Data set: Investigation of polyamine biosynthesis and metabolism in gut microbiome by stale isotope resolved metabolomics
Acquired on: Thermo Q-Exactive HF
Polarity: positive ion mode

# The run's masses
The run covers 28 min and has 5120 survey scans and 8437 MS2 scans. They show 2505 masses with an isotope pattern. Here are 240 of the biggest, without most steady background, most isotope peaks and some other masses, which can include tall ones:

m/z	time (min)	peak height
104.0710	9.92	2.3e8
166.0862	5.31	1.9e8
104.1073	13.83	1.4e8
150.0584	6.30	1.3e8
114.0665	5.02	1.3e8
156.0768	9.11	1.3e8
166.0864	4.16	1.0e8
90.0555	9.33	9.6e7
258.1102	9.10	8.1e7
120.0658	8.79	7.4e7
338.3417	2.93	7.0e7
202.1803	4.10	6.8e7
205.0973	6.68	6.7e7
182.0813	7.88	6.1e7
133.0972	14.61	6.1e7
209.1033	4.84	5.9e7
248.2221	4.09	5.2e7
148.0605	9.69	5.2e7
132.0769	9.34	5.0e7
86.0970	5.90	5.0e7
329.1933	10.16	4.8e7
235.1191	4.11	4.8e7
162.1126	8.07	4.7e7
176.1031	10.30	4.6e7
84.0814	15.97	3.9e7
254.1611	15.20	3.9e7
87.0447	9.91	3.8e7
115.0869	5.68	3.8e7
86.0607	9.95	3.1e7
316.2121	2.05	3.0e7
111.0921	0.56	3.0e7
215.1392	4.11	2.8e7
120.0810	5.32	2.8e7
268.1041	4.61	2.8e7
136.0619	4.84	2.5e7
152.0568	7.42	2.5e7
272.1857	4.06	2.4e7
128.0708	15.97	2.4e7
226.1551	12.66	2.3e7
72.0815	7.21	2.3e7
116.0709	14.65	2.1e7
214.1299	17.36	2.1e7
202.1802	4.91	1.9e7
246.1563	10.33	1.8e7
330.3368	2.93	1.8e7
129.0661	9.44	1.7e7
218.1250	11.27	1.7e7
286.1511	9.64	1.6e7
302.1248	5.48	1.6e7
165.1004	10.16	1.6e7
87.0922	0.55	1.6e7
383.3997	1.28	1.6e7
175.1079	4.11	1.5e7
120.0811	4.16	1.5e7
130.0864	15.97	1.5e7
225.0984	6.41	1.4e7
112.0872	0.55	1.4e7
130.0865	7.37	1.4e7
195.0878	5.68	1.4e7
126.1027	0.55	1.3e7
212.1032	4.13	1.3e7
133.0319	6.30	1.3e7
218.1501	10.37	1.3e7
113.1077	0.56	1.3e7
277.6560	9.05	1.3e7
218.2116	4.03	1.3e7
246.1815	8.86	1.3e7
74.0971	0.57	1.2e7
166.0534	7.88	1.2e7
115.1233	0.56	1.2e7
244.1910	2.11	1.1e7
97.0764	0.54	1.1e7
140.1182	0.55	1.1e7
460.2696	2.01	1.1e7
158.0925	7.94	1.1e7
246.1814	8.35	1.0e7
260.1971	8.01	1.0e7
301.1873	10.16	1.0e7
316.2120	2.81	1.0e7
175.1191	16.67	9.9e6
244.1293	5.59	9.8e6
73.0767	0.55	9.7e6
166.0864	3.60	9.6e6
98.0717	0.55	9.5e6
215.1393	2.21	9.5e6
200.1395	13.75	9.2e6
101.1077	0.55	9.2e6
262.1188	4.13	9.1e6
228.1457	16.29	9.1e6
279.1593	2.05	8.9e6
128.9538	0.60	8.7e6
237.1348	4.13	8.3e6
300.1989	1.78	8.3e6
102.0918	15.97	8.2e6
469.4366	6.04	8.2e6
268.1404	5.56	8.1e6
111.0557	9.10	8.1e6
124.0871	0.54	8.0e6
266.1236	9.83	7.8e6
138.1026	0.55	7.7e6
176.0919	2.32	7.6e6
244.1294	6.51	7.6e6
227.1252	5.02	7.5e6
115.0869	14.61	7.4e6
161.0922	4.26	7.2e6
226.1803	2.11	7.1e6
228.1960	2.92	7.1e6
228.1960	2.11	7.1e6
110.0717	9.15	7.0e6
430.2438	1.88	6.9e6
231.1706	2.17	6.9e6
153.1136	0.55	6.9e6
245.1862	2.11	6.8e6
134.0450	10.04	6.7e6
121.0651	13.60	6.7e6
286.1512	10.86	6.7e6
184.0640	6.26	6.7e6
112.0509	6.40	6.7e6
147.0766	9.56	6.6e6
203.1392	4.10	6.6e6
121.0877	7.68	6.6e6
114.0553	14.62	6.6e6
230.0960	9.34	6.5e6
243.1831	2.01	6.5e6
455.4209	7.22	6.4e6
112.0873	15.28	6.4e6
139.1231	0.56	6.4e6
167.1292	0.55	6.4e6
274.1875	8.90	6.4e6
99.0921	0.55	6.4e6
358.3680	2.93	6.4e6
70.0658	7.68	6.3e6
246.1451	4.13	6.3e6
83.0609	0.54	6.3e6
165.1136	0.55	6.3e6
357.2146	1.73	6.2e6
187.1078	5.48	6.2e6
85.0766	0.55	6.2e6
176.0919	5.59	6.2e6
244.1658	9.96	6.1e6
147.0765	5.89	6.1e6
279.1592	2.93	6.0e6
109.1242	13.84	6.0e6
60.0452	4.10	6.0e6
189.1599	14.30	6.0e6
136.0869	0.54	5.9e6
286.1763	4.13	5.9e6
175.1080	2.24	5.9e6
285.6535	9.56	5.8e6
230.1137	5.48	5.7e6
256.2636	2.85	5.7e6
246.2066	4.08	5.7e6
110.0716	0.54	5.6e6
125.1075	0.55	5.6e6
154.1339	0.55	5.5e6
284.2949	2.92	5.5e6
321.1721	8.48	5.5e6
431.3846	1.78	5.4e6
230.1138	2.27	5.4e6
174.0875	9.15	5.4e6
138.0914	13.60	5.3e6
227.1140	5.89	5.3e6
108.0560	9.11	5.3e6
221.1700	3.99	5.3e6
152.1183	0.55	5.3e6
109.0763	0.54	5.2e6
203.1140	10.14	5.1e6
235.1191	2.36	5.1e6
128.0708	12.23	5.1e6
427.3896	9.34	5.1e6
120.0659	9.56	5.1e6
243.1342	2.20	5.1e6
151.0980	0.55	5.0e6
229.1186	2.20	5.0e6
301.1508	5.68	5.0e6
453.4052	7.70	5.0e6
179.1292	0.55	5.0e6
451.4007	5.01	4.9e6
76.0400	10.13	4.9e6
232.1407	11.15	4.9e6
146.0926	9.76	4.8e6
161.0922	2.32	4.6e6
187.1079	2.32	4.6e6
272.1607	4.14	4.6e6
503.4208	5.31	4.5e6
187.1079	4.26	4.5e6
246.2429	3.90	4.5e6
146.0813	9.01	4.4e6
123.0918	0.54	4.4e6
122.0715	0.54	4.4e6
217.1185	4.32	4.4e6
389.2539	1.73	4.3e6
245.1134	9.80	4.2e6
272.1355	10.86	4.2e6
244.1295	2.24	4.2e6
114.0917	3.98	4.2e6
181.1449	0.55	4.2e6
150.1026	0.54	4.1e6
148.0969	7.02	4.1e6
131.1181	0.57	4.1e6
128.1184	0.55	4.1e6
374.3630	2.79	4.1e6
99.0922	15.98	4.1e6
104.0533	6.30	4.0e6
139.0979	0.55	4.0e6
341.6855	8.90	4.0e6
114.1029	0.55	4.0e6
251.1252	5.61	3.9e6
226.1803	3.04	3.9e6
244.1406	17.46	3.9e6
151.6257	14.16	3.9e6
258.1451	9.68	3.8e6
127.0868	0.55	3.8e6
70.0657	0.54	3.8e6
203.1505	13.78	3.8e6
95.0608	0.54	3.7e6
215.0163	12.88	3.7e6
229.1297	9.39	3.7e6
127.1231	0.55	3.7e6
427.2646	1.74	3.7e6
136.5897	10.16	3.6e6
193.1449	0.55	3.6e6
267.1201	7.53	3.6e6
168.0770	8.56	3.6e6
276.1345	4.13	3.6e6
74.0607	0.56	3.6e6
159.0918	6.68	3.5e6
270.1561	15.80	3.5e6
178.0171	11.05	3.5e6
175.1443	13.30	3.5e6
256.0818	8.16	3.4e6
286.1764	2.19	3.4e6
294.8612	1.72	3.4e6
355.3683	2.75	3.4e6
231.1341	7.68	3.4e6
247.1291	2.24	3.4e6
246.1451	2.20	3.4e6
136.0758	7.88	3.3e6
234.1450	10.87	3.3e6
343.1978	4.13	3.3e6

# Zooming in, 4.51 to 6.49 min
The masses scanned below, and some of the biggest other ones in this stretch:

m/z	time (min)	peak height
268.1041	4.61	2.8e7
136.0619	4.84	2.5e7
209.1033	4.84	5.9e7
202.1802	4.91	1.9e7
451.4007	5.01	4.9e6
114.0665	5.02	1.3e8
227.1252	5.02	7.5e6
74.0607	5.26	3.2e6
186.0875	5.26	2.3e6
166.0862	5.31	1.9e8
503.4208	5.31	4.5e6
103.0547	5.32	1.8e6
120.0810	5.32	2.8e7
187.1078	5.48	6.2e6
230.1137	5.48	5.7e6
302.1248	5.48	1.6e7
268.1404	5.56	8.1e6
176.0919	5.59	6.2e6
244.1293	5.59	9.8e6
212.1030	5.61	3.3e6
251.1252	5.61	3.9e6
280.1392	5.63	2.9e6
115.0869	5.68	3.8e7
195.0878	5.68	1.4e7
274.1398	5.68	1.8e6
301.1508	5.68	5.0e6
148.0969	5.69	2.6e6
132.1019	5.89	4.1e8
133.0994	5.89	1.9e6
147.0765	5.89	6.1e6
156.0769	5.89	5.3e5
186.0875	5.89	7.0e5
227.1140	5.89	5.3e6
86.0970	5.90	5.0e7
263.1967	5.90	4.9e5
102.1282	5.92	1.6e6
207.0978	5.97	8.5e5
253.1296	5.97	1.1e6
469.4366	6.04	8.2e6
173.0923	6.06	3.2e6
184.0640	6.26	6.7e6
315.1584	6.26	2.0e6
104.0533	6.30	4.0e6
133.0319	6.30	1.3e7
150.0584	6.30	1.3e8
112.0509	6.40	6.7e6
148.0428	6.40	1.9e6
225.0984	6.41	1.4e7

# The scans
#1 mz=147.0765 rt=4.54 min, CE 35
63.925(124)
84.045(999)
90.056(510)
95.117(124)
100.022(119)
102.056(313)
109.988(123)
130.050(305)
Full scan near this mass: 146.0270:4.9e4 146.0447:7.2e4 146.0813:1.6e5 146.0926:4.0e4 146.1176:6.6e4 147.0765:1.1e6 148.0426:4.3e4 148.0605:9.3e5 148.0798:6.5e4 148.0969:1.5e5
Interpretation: The ion is C5H11N2O3+.
Fragment ions:
84.045 C4H6NO+ loss of CH5NO2
90.056 C3H8NO2+ loss of C2H3NO
102.056 C4H8NO2+ loss of CH3NO
130.050 C5H8NO3+ loss of NH3

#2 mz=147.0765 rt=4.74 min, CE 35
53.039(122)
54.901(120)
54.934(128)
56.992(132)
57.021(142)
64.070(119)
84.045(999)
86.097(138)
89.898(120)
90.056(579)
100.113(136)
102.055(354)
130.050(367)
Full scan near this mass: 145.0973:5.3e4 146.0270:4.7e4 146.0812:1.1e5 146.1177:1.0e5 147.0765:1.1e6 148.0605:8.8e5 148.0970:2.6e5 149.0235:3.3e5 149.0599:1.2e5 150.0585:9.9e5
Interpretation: Ion C5H11N2O3+, likely [M+H]+ of C5H10N2O3; structure open.
Fragment ions:
53.039 C4H5+ loss of CH6N2O3
84.045 C4H6NO+ loss of CH5NO2
90.056 C3H8NO2+ loss of C2H3NO
102.055 C4H8NO2+ loss of CH3NO
130.050 C5H8NO3+ loss of NH3
Structure candidates for C5H10N2O3 [M+H]+, most likely first:
Glycyl-Alanine, CC(NC(=O)CN)C(=O)O: 0.07
Glutamine, NC(=O)CCC(N)C(=O)O: 0.05
none of these: 0.88

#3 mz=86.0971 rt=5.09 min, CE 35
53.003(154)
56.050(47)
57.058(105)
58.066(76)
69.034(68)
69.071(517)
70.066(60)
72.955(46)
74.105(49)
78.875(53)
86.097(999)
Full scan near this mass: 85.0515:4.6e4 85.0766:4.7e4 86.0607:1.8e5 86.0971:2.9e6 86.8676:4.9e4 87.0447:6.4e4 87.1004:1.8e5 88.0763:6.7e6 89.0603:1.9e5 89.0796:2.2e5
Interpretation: Losses from the precursor: NH3 to 69.071, C2H4 to 58.066. Low-mass fragments fit 70.066 C4H8N+, 69.071 C5H9+, 58.066 C3H8N+, 56.050 C3H6N+.

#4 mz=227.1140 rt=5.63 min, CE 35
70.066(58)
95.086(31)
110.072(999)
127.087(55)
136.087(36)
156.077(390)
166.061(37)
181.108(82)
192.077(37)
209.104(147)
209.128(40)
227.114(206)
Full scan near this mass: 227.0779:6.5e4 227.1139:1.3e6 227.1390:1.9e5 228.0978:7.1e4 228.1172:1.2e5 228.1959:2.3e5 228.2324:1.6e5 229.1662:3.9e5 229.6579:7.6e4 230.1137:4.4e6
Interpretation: Ion C9H15N4O3+, likely [M+H]+ of C9H14N4O3; structure open.
Fragment ions:
70.066 C4H8N+
110.072 C5H8N3+
127.087 C6H11N2O+
156.077 C6H10N3O2+ loss of C3H5NO
181.108 C8H13N4O+ loss of CH2O2
209.104 C9H13N4O2+ loss of H2O
227.114 precursor
Structure candidates for C9H14N4O3 [M+H]+, most likely first:
Alanylhistidine, CC(N)C(=O)NC(Cc1cnc[nH]1)C(=O)O: 0.26
CC(NC(=O)C(N)Cc1cnc[nH]1)C(=O)O: 0.04
Carnosine, NCCC(=O)NC(Cc1cnc[nH]1)C(=O)O: 0.03
none of these: 0.67

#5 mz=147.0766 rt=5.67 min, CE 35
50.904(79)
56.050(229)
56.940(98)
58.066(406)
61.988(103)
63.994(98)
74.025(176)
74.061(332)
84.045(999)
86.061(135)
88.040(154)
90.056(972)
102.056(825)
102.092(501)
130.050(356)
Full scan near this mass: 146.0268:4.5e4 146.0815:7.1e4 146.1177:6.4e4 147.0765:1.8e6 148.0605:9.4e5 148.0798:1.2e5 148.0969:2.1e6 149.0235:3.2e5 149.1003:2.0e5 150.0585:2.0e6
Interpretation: The ion is C5H11N2O3+. Likely class: Carboxylic acids and derivatives. May be an in-source fragment.
Fragment ions:
56.050 C3H6N+ loss of C2H5NO3
58.066 C3H8N+ loss of C2H3NO3
74.025 C2H4NO2+ loss of C3H7NO
74.061 C3H8NO+ loss of C2H3NO2
84.045 C4H6NO+ loss of CH5NO2
86.061 C4H8NO+ loss of CH3NO2
88.040 C3H6NO2+ loss of C2H5NO
90.056 C3H8NO2+ loss of C2H3NO
102.056 C4H8NO2+ loss of CH3NO
130.050 C5H8NO3+ loss of NH3

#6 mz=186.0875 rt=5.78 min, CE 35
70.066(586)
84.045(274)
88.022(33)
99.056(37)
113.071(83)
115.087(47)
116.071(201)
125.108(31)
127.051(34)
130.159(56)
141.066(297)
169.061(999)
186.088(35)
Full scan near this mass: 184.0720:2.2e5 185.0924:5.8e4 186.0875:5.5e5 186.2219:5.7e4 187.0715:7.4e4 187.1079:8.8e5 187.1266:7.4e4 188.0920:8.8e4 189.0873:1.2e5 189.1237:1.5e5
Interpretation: The ion is C7H12N3O3+.
Fragment ions:
70.066 C4H8N+
84.045 C4H6NO+
113.071 C5H9N2O+ loss of C2H3NO2
115.087 C5H11N2O+ loss of C2HNO2
116.071 C5H10NO2+ loss of C2H2N2O
141.066 C6H9N2O2+ loss of CH3NO
169.061 C7H9N2O3+ loss of NH3
186.088 precursor

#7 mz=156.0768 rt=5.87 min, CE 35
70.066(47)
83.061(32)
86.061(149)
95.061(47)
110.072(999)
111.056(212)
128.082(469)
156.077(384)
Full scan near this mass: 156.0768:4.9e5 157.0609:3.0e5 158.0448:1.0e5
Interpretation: The ion is C6H10N3O2+. May be an in-source fragment.
Fragment ions:
70.066 C4H8N+ loss of C2H2N2O2
86.061 C4H8NO+ loss of C2H2N2O
95.061 C5H7N2+ loss of CH3NO2
110.072 C5H8N3+ loss of CH2O2
111.056 C5H7N2O+ loss of CH3NO
128.082 C5H10N3O+ loss of CO
156.077 precursor

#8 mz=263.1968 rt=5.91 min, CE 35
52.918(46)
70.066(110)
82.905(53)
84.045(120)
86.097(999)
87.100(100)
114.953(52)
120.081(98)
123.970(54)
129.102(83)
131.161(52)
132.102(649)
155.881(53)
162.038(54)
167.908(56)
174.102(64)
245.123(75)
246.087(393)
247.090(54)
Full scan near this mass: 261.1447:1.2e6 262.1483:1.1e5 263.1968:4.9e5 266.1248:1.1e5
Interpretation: The ion is C12H27N2O4+.
Fragment ions:
70.066 C4H8N+
84.045 C4H6NO+
86.097 C5H12N+
120.081 C8H10N+
129.102 C6H13N2O+
132.102 C6H14NO2+

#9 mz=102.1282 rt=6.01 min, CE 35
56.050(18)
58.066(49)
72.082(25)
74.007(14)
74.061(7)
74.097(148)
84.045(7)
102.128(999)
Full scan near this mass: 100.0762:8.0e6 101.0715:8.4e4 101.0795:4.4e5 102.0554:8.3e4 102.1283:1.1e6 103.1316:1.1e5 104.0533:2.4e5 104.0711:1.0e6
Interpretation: Tentatively Triethylamine, CCN(CC)CC (C6H15N, [M+H]+).
Fragment ions:
58.066 C3H8N+ loss of C3H8
72.082 C4H10N+ loss of C2H6
74.097 C4H12N+ loss of C2H4
102.128 precursor
Structure candidates for C6H15N [M+H]+, most likely first:
Triethylamine, CCN(CC)CC: 0.55
none of these: 0.45

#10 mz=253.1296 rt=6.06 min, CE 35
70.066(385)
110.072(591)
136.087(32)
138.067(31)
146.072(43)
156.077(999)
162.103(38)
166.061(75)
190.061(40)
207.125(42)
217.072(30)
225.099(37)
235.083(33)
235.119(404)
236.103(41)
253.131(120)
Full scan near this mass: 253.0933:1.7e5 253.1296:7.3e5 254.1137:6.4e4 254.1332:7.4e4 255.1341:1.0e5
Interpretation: [M+H]+ of C11H16N4O3; probably Pro-His, O=C(O)C(Cc1cnc[nH]1)NC(=O)C1CCCN1 or a near isomer. Likely class: Carboxylic acids and derivatives.
Fragment ions:
70.066 C4H8N+
110.072 C5H8N3+
146.072 C8H8N3+
156.077 C6H10N3O2+ loss of C5H7NO
166.061 C7H8N3O2+ loss of C4H9NO
207.125 C10H15N4O+ loss of CH2O2
235.119 C11H15N4O2+ loss of H2O
236.103 C11H14N3O3+ loss of NH3
253.131 precursor

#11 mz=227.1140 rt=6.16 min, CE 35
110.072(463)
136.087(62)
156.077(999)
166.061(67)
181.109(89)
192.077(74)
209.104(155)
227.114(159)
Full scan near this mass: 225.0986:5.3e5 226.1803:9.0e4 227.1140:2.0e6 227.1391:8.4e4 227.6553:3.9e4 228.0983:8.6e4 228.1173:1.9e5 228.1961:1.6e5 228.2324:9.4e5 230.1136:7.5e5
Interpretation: Tentatively Alanylhistidine, CC(N)C(=O)NC(Cc1cnc[nH]1)C(=O)O or a related isomer (C9H14N4O3, [M+H]+).
Fragment ions:
110.072 C5H8N3+
136.087 C7H10N3+ loss of C2H5NO3
156.077 C6H10N3O2+ loss of C3H5NO
166.061 C7H8N3O2+ loss of C2H7NO
181.109 C8H13N4O+ loss of CH2O2
192.077 C9H10N3O2+ loss of H2O + NH3
209.104 C9H13N4O2+ loss of H2O
227.114 precursor

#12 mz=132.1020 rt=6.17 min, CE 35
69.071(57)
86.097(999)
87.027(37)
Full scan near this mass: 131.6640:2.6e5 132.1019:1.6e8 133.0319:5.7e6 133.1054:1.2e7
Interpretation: Ion C6H14NO2+, likely [M+H]+ of C6H13NO2; structure open.
Fragment ions:
69.071 C5H9+ loss of CH5NO2
86.097 C5H12N+ loss of CH2O2
Structure candidates for C6H13NO2 [M+H]+, most likely first:
Leucine, CC(C)CC(N)C(=O)O: 0.31
Isoleucine, CCC(C)C(N)C(=O)O: 0.05
none of these: 0.64

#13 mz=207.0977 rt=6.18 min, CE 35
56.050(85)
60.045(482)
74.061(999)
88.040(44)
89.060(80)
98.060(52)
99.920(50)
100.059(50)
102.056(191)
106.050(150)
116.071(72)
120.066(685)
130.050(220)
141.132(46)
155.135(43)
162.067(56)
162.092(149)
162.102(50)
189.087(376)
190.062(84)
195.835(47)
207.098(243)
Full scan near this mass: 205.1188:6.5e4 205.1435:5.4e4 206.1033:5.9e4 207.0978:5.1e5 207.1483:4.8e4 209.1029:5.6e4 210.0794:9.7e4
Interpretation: Tentatively Serinylthreonine, CC(O)C(NC(=O)C(N)CO)C(=O)O or a related isomer (C7H14N2O5, [M+H]+). Likely class: Carboxylic acids and derivatives.
Fragment ions:
56.050 C3H6N+
60.045 C2H6NO+
74.061 C3H8NO+
88.040 C3H6NO2+
89.060 C4H9O2+
98.060 C5H8NO+
102.056 C4H8NO2+
106.050 C3H8NO3+
116.071 C5H10NO2+ loss of C2H5NO3
120.066 C4H10NO3+ loss of C3H5NO2
130.050 C5H8NO3+ loss of C2H7NO2
189.087 C7H13N2O4+ loss of H2O
207.098 precursor

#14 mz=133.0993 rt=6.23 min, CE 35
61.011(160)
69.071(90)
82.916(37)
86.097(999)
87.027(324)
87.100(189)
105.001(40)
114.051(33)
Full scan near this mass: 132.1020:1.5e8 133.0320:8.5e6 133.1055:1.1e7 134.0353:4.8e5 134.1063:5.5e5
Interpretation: Low-mass fragments fit 86.097 C5H12N+, 69.071 C5H9+. Possible markers: 86.097 (leucine or isoleucine immonium). The spectrum may be mixed.

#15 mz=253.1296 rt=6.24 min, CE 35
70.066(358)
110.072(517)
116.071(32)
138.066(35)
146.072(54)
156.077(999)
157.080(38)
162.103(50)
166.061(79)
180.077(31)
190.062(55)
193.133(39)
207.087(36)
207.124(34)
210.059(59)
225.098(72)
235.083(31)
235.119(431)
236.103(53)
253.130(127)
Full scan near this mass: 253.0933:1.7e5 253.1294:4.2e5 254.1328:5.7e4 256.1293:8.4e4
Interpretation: [M+H]+ of C11H16N4O3; probably Pro-His, O=C(O)C(Cc1cnc[nH]1)NC(=O)C1CCCN1 or a near isomer. Likely class: Carboxylic acids and derivatives.
Fragment ions:
70.066 C4H8N+
110.072 C5H8N3+
146.072 C8H8N3+
156.077 C6H10N3O2+ loss of C5H7NO
162.103 C9H12N3+ loss of C2H5NO3
166.061 C7H8N3O2+ loss of C4H9NO
190.062 C9H8N3O2+
225.098 C9H13N4O3+ loss of C2H4
235.119 C11H15N4O2+ loss of H2O
236.103 C11H14N3O3+ loss of NH3
253.130 precursor

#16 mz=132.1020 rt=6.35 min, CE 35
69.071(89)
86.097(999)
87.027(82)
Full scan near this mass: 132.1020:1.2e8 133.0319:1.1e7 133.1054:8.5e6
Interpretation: Ion C6H14NO2+, likely [M+H]+ of C6H13NO2; structure open. Likely class: Carboxylic acids and derivatives.
Fragment ions:
69.071 C5H9+ loss of CH5NO2
86.097 C5H12N+ loss of CH2O2
Structure candidates for C6H13NO2 [M+H]+, most likely first:
Leucine, CC(C)CC(N)C(=O)O: 0.31
Isoleucine, CCC(C)C(N)C(=O)O: 0.05
none of these: 0.64

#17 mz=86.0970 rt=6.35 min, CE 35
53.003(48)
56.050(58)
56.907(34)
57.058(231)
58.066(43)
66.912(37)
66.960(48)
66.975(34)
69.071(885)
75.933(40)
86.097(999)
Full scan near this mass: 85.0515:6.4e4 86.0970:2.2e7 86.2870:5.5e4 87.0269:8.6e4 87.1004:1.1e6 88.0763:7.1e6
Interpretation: Elutes with scan 12, whose fragments include this mass, so it may be a piece formed before the scan. Without that clue: Losses from the precursor: NH3 to 69.071. Low-mass fragments fit 69.071 C5H9+.

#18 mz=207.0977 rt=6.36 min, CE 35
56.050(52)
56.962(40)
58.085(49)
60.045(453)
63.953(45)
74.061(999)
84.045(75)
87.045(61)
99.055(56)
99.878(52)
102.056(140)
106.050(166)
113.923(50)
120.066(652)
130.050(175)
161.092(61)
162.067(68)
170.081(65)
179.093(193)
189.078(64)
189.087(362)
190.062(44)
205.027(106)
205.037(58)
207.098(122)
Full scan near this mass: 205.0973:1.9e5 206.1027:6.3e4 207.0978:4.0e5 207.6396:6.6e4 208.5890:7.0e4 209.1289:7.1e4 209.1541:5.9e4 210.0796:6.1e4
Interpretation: Tentatively Serinylthreonine, CC(O)C(NC(=O)C(N)CO)C(=O)O or a related isomer (C7H14N2O5, [M+H]+). Likely class: Carboxylic acids and derivatives.
Fragment ions:
56.050 C3H6N+
60.045 C2H6NO+
74.061 C3H8NO+
84.045 C4H6NO+
87.045 C4H7O2+
99.055 C4H7N2O+
102.056 C4H8NO2+
106.050 C3H8NO3+
120.066 C4H10NO3+ loss of C3H5NO2
130.050 C5H8NO3+ loss of C2H7NO2
161.092 C6H13N2O3+ loss of CH2O2
189.087 C7H13N2O4+ loss of H2O
207.098 precursor

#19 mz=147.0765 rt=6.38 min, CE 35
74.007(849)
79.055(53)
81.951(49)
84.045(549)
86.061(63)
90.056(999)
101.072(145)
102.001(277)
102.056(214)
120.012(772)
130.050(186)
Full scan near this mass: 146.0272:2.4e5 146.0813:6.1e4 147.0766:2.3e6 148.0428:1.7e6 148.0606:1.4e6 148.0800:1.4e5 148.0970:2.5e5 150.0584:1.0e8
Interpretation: The ion is C5H11N2O3+. May be an in-source fragment.
Fragment ions:
84.045 C4H6NO+ loss of CH5NO2
86.061 C4H8NO+ loss of CH3NO2
90.056 C3H8NO2+ loss of C2H3NO
101.072 C4H9N2O+ loss of CH2O2
102.056 C4H8NO2+ loss of CH3NO
130.050 C5H8NO3+ loss of NH3

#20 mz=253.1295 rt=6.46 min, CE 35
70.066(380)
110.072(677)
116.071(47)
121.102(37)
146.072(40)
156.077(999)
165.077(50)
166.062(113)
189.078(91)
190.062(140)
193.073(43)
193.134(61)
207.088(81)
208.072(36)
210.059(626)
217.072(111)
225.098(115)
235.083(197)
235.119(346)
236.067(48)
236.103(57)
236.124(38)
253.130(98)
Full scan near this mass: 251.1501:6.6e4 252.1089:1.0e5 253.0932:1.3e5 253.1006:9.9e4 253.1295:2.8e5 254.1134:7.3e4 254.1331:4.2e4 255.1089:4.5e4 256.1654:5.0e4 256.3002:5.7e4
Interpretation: Ion C11H17N4O3+, likely [M+H]+ of C11H16N4O3; structure open.
Fragment ions:
70.066 C4H8N+
110.072 C5H8N3+
116.071 C5H10NO2+
146.072 C8H8N3+
156.077 C6H10N3O2+ loss of C5H7NO
165.077 C7H9N4O+ loss of C4H8O2
166.062 C7H8N3O2+ loss of C4H9NO
189.078 C9H9N4O+
190.062 C9H8N3O2+
193.073 C8H9N4O2+ loss of C3H8O
207.088 C9H11N4O2+ loss of C2H6O
225.098 C9H13N4O3+ loss of C2H4
235.119 C11H15N4O2+ loss of H2O
253.130 precursor
Structure candidates for C11H16N4O3 [M+H]+, most likely first:
Pro-His, O=C(O)C(Cc1cnc[nH]1)NC(=O)C1CCCN1: 0.38
none of these: 0.62

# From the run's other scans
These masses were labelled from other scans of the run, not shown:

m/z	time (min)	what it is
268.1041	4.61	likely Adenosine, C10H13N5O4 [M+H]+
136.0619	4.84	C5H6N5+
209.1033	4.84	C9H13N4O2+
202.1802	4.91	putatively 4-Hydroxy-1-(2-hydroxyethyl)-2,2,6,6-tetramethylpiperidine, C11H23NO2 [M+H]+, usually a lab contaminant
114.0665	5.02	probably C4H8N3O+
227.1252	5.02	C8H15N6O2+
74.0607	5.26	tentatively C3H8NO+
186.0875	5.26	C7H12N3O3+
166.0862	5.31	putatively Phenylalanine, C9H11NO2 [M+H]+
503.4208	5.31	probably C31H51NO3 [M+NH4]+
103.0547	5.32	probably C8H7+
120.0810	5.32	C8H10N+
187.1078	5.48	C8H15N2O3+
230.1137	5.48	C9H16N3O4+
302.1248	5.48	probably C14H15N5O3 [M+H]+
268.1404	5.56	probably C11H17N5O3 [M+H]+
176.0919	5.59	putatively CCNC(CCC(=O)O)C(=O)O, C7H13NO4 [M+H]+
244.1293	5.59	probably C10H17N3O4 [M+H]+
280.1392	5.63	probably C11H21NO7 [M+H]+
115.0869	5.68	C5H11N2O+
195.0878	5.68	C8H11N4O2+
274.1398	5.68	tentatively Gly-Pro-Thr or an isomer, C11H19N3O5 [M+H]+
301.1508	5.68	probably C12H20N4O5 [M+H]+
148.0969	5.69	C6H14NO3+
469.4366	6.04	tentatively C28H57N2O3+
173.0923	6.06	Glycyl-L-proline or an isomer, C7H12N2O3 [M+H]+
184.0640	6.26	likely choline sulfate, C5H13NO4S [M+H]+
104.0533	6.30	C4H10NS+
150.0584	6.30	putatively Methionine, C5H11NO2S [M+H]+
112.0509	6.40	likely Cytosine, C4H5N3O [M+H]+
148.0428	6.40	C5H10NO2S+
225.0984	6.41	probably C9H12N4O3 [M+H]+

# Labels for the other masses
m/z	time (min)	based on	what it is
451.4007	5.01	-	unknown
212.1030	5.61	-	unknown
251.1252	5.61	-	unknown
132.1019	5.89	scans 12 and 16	probably C6H13NO2 [M+H]+
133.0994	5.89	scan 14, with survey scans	probably an isotope peak of 132.1019
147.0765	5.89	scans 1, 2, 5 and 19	probably C5H10N2O3 [M+H]+
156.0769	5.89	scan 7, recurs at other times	C6H10N3O2+ (perhaps background, or a peak's tail)
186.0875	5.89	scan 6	C7H12N3O3+
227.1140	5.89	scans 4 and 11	tentatively Alanylhistidine or an isomer, C9H14N4O3 [M+H]+
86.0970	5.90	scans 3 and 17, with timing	probably an in-source fragment of the molecule that gives 132.1019 (C6H13NO2)
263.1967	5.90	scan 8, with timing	probably [2M+H]+ of the molecule that gives 132.1019 (C6H13NO2)
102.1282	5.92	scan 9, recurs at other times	tentatively Triethylamine, C6H15N [M+H]+, usually a lab contaminant (perhaps background, or a peak's tail)
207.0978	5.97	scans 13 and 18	tentatively Serinylthreonine or an isomer, C7H14N2O5 [M+H]+
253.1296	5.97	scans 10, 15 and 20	likely Pro-His or an isomer, C11H16N4O3 [M+H]+
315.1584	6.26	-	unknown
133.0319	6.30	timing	probably [M+H-NH3]+ of the molecule that gives 150.0584 (putatively Methionine)

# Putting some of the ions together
- At 5.89 min, 3 masses probably come from one molecule, C6H13NO2: 132.1019 [M+H]+, 263.1967 [2M+H]+ and 86.0970 fragment.
- At 6.30 min, 2 masses probably come from one molecule, putatively Methionine (C5H11NO2S): 150.0584 [M+H]+ and 133.0319 [M+H-NH3]+.